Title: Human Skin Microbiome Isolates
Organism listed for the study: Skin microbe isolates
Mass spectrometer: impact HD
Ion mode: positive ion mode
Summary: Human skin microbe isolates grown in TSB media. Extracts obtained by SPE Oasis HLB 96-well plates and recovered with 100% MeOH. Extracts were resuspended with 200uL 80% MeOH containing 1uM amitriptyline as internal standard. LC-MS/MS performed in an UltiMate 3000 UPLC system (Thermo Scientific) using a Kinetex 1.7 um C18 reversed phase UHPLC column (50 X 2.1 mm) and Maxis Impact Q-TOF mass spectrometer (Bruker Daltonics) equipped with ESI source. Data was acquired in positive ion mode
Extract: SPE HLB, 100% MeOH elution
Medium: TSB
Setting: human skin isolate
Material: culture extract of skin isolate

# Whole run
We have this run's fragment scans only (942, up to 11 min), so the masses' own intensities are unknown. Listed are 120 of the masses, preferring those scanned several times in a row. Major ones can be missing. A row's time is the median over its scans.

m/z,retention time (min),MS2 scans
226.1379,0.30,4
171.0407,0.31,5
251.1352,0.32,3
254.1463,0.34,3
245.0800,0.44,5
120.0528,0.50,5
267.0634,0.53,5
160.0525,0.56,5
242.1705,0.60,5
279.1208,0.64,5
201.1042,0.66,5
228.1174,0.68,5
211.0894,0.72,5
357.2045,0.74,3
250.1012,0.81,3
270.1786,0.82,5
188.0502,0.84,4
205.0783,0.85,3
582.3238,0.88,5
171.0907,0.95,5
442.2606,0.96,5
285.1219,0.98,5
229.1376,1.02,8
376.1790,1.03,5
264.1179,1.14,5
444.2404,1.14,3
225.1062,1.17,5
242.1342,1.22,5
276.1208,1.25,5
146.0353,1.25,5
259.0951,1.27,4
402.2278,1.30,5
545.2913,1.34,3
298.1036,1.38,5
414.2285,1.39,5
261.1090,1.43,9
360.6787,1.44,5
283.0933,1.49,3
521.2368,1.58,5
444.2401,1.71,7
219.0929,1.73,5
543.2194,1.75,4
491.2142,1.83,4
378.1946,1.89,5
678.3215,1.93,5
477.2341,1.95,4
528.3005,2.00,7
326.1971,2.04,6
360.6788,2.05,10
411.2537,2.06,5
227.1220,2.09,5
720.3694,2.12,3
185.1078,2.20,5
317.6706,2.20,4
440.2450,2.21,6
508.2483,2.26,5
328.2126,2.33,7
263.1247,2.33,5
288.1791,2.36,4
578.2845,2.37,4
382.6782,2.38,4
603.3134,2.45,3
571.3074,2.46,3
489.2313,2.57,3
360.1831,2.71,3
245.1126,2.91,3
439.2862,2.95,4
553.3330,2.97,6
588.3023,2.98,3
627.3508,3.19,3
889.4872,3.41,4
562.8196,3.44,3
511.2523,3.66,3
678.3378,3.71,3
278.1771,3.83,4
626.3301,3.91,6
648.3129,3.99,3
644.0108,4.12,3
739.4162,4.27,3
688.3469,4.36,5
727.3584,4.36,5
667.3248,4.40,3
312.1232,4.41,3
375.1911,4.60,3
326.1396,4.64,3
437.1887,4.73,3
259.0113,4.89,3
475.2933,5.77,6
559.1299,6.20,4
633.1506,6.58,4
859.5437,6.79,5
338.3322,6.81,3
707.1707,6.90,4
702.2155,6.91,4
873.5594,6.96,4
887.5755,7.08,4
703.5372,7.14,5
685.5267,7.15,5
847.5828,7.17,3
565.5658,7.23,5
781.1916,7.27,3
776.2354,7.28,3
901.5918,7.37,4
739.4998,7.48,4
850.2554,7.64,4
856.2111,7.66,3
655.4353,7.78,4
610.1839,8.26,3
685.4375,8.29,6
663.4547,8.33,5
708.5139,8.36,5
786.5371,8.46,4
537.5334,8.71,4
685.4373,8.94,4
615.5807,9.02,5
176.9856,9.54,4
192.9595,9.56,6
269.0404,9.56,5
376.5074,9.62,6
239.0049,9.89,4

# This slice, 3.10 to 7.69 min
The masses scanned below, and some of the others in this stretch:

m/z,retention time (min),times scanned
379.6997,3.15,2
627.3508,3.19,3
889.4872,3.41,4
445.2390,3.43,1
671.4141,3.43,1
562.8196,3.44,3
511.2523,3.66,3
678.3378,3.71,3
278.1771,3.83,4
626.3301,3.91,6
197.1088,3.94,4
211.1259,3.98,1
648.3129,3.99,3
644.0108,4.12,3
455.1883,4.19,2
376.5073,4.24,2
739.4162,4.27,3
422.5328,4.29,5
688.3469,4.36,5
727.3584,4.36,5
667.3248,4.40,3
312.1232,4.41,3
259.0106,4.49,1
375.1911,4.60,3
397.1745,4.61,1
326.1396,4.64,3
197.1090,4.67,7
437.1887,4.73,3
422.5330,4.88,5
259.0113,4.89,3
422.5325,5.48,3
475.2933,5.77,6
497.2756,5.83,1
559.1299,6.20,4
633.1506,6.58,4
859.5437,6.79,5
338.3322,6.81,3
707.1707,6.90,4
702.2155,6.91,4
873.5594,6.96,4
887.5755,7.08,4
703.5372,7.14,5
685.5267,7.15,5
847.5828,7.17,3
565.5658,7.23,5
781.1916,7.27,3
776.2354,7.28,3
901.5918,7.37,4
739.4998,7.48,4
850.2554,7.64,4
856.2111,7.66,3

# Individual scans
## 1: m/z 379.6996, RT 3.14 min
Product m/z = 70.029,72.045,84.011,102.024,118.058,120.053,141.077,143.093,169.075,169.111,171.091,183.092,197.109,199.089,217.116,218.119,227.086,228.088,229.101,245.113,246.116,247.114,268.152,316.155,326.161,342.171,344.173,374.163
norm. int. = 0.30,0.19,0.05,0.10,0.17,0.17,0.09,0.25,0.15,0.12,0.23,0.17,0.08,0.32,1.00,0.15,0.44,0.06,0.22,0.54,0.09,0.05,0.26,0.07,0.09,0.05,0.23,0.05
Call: Fragments with one fitting formula: 143.093 C5H11N4O+, 141.077 C5H9N4O+. Formula: undetermined. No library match.

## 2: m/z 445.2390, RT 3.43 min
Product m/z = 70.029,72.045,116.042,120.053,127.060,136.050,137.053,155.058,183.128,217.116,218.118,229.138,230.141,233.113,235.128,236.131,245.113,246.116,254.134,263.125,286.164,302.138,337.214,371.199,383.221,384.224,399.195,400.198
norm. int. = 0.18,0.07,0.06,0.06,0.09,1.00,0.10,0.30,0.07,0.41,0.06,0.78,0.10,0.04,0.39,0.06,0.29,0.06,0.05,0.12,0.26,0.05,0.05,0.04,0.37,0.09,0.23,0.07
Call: Probably not a sample metabolite as such: magnesium adduct ion, MgC17H38N2O8Na+. Estimated probability 0.53.

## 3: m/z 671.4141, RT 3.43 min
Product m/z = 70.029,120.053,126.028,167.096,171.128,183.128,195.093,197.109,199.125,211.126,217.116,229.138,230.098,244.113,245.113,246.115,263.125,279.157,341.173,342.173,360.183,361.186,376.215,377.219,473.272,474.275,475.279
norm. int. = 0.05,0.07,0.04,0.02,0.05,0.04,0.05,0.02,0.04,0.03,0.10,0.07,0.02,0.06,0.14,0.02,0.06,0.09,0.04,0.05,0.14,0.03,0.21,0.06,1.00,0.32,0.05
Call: Tentative composition C35H55N6O7+. This spectrum alone may not be enough to confirm it. Estimated probability 0.61.
Peak assignments: m/z 70.029 C3H4NO+; m/z 244.113 C6H18N3O7+; m/z 245.113 C10H17N2O5+; m/z 263.125 C11H15N6O2+; m/z 360.183 C23H24N2O2+•; m/z 376.215 C24H28N2O2+•; m/z 473.272 C20H37N6O7+

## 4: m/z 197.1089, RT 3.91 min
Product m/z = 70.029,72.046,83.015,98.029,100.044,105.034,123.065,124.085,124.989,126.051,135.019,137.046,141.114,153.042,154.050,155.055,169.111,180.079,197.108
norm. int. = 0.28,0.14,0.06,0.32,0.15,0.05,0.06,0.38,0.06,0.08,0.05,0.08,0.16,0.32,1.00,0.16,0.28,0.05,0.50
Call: Formula: undetermined. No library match.

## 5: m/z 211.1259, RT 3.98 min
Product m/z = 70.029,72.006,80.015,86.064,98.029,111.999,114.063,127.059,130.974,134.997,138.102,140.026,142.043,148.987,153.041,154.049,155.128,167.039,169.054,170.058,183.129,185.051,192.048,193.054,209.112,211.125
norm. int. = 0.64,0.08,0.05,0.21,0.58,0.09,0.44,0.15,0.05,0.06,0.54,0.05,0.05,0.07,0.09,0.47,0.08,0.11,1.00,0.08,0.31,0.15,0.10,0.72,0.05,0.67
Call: Formula: undetermined. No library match.

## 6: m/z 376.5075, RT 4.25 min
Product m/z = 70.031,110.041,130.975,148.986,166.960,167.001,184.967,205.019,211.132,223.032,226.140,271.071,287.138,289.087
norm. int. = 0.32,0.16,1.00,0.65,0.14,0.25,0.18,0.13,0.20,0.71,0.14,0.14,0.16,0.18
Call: Reads as inorganic or metal-containing ion. This scan alone may not settle the call. Estimated probability 0.78.

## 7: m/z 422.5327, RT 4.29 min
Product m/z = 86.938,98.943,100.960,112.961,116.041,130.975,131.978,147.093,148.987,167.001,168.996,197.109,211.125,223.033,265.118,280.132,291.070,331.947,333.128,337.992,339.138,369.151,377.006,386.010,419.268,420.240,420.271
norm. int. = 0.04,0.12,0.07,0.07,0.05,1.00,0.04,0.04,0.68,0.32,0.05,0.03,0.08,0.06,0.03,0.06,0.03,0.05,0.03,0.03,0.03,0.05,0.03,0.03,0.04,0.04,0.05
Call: Reads as inorganic or metal-containing ion. Estimated probability 0.80.

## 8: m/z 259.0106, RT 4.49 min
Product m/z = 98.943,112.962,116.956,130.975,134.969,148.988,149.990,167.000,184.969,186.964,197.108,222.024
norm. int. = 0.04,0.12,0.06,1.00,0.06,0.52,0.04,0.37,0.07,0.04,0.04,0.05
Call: Reads as inorganic or metal-containing ion. This scan alone may not settle the call. Estimated probability 0.73.

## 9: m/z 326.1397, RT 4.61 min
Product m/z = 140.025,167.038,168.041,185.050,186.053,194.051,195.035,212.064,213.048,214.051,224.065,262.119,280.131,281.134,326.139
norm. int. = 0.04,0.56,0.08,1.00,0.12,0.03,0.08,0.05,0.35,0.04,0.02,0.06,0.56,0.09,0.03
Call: Tentative composition C19H20NO4+. Some main peaks are unassigned, so the spectrum may be mixed.

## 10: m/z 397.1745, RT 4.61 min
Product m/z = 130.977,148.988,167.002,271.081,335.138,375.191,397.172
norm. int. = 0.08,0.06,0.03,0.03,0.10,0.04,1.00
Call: Tentative composition C20H26N2NaO5+. This scan alone may not settle the call.

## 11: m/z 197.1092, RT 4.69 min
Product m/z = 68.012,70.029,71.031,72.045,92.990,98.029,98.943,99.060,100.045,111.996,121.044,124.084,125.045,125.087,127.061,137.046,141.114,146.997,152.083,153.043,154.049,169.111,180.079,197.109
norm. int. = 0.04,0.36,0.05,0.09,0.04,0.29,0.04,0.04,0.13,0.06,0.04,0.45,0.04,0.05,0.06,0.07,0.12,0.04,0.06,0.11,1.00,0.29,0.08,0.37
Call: Formula: undetermined. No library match.

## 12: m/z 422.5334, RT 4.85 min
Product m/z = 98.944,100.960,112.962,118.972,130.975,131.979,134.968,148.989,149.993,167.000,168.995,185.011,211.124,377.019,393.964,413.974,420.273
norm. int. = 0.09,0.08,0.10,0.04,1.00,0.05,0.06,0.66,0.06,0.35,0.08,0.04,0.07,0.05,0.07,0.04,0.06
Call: Reads as inorganic or metal-containing ion. Estimated probability 0.80.

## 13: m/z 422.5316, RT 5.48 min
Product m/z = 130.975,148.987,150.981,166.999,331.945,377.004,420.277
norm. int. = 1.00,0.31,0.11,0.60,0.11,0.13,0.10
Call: Reads as inorganic or metal-containing ion. Estimated probability 0.80.

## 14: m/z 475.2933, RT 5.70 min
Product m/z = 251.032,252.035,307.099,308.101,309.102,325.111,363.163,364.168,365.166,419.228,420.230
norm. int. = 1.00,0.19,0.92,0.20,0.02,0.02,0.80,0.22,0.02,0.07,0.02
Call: Tentative composition C26H35N8O+. Another ion of the same compound would help confirm this. Some main peaks are unassigned, so the spectrum may be mixed.

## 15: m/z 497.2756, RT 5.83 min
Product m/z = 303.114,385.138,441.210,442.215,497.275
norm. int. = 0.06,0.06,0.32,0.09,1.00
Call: Tentative composition C27H37N4O5+. This scan alone may not settle the call.

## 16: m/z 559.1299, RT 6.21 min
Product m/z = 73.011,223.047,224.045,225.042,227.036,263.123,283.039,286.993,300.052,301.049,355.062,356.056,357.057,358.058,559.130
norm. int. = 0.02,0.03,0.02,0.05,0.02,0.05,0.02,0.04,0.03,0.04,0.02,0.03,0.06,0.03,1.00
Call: Tentative composition C26H25ClN6NaO3S+. This scan alone may not settle the call. Estimated probability 0.69.
Peak assignments: m/z 73.011 C3H5S+; m/z 559.130 C26H25ClN6NaO3S+ (precursor)
Possible structures for C26H25ClN6O3S [M+Na]+ (probability): N#CCCN(C1CCCC1)S(=O)(=O)c1ccc(Nc2ncc3c(n2)-c2ccc(Cl)cc2NC(=O)C3)cc1: 8%; [C-]#[N+]CCN(C1CCCC1)S(=O)(=O)c1ccc(Nc2ncc3c(n2)-c2ccc(Cl)cc2NC(=O)C3)cc1: 3%; not listed: 89%

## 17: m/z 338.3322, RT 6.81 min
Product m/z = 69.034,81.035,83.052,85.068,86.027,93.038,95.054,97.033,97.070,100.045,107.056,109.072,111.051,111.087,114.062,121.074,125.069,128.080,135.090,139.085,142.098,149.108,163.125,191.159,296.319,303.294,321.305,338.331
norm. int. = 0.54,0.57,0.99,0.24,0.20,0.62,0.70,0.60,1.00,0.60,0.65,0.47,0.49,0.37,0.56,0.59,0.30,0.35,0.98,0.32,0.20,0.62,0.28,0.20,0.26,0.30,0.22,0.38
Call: Precursor loses NH3 to 321.305, H2O + NH3 to 303.294. Fragments with one fitting formula: 69.034 C4H5O+. Formula: undetermined. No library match.

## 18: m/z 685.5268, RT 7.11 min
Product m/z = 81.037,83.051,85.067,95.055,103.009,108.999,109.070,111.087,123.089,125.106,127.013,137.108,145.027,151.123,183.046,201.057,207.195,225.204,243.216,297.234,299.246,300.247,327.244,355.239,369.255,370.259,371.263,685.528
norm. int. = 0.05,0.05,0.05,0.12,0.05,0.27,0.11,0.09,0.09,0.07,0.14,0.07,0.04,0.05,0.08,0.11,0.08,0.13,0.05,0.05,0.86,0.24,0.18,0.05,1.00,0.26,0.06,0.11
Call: Fragments with one fitting formula: 151.123 C9H15N2+, 137.108 C8H13N2+. Formula: undetermined. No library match.

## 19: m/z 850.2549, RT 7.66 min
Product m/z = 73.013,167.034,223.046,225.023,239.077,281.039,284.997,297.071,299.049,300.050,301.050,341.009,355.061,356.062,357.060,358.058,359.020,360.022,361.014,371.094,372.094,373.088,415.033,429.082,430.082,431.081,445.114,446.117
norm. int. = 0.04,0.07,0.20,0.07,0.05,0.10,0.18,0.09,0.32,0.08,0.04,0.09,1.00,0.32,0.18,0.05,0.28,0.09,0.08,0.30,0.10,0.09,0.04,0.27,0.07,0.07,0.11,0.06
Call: Tentative composition C42H44NO18+. Another ion of the same compound would help confirm this. Estimated probability 0.78.
Peak assignments: m/z 167.034 C8H7O4+; m/z 223.046 C7H11O8+; m/z 225.023 C6H9O9+; m/z 284.997 C6H7NO12+•; m/z 357.060 C18H13O8+; m/z 429.082 C21H17O10+; m/z 430.082 C13H20NO15+; m/z 431.081 C17H19O13+; m/z 445.114 C22H21O10+

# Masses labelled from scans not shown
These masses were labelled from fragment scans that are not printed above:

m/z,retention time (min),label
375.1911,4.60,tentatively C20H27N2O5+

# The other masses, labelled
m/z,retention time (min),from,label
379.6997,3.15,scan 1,unknown
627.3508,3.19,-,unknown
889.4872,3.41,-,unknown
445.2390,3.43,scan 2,probably a magnesium adduct ion
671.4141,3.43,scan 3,tentatively C35H55N6O7+
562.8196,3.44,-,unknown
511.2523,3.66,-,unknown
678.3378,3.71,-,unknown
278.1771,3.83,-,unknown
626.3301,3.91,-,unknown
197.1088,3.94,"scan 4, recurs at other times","unknown (perhaps background, or a peak's tail)"
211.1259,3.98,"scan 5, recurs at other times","unknown (perhaps background, or a peak's tail)"
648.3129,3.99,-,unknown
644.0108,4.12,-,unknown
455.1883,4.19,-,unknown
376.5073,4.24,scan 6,probably an inorganic or metal-containing ion
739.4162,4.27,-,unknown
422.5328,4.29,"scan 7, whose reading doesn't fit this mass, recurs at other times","unknown (perhaps background, or a peak's tail)"
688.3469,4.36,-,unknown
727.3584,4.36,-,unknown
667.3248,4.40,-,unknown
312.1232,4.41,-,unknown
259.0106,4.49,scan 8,probably an inorganic or metal-containing ion
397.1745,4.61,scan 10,tentatively C20H26N2NaO5+
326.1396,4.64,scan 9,tentatively C19H20NO4+ (the spectrum may be mixed)
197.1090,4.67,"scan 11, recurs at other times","unknown (perhaps background, or a peak's tail)"
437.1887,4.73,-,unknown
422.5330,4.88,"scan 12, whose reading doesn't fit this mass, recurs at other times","unknown (perhaps background, or a peak's tail)"
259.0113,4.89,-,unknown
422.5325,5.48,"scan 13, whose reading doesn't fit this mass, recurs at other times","unknown (perhaps background, or a peak's tail)"
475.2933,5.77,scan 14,tentatively C26H35N8O+ (the spectrum may be mixed)
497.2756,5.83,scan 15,tentatively C27H37N4O5+
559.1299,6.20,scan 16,tentatively C26H25ClN6NaO3S+
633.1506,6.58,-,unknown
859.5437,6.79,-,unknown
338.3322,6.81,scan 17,unknown
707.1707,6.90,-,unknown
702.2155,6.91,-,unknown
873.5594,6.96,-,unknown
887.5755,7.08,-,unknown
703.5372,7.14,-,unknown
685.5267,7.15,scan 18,unknown
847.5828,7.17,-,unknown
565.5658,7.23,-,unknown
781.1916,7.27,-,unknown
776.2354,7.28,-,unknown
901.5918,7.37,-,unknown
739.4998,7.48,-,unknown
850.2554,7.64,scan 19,tentatively C42H44NO18+
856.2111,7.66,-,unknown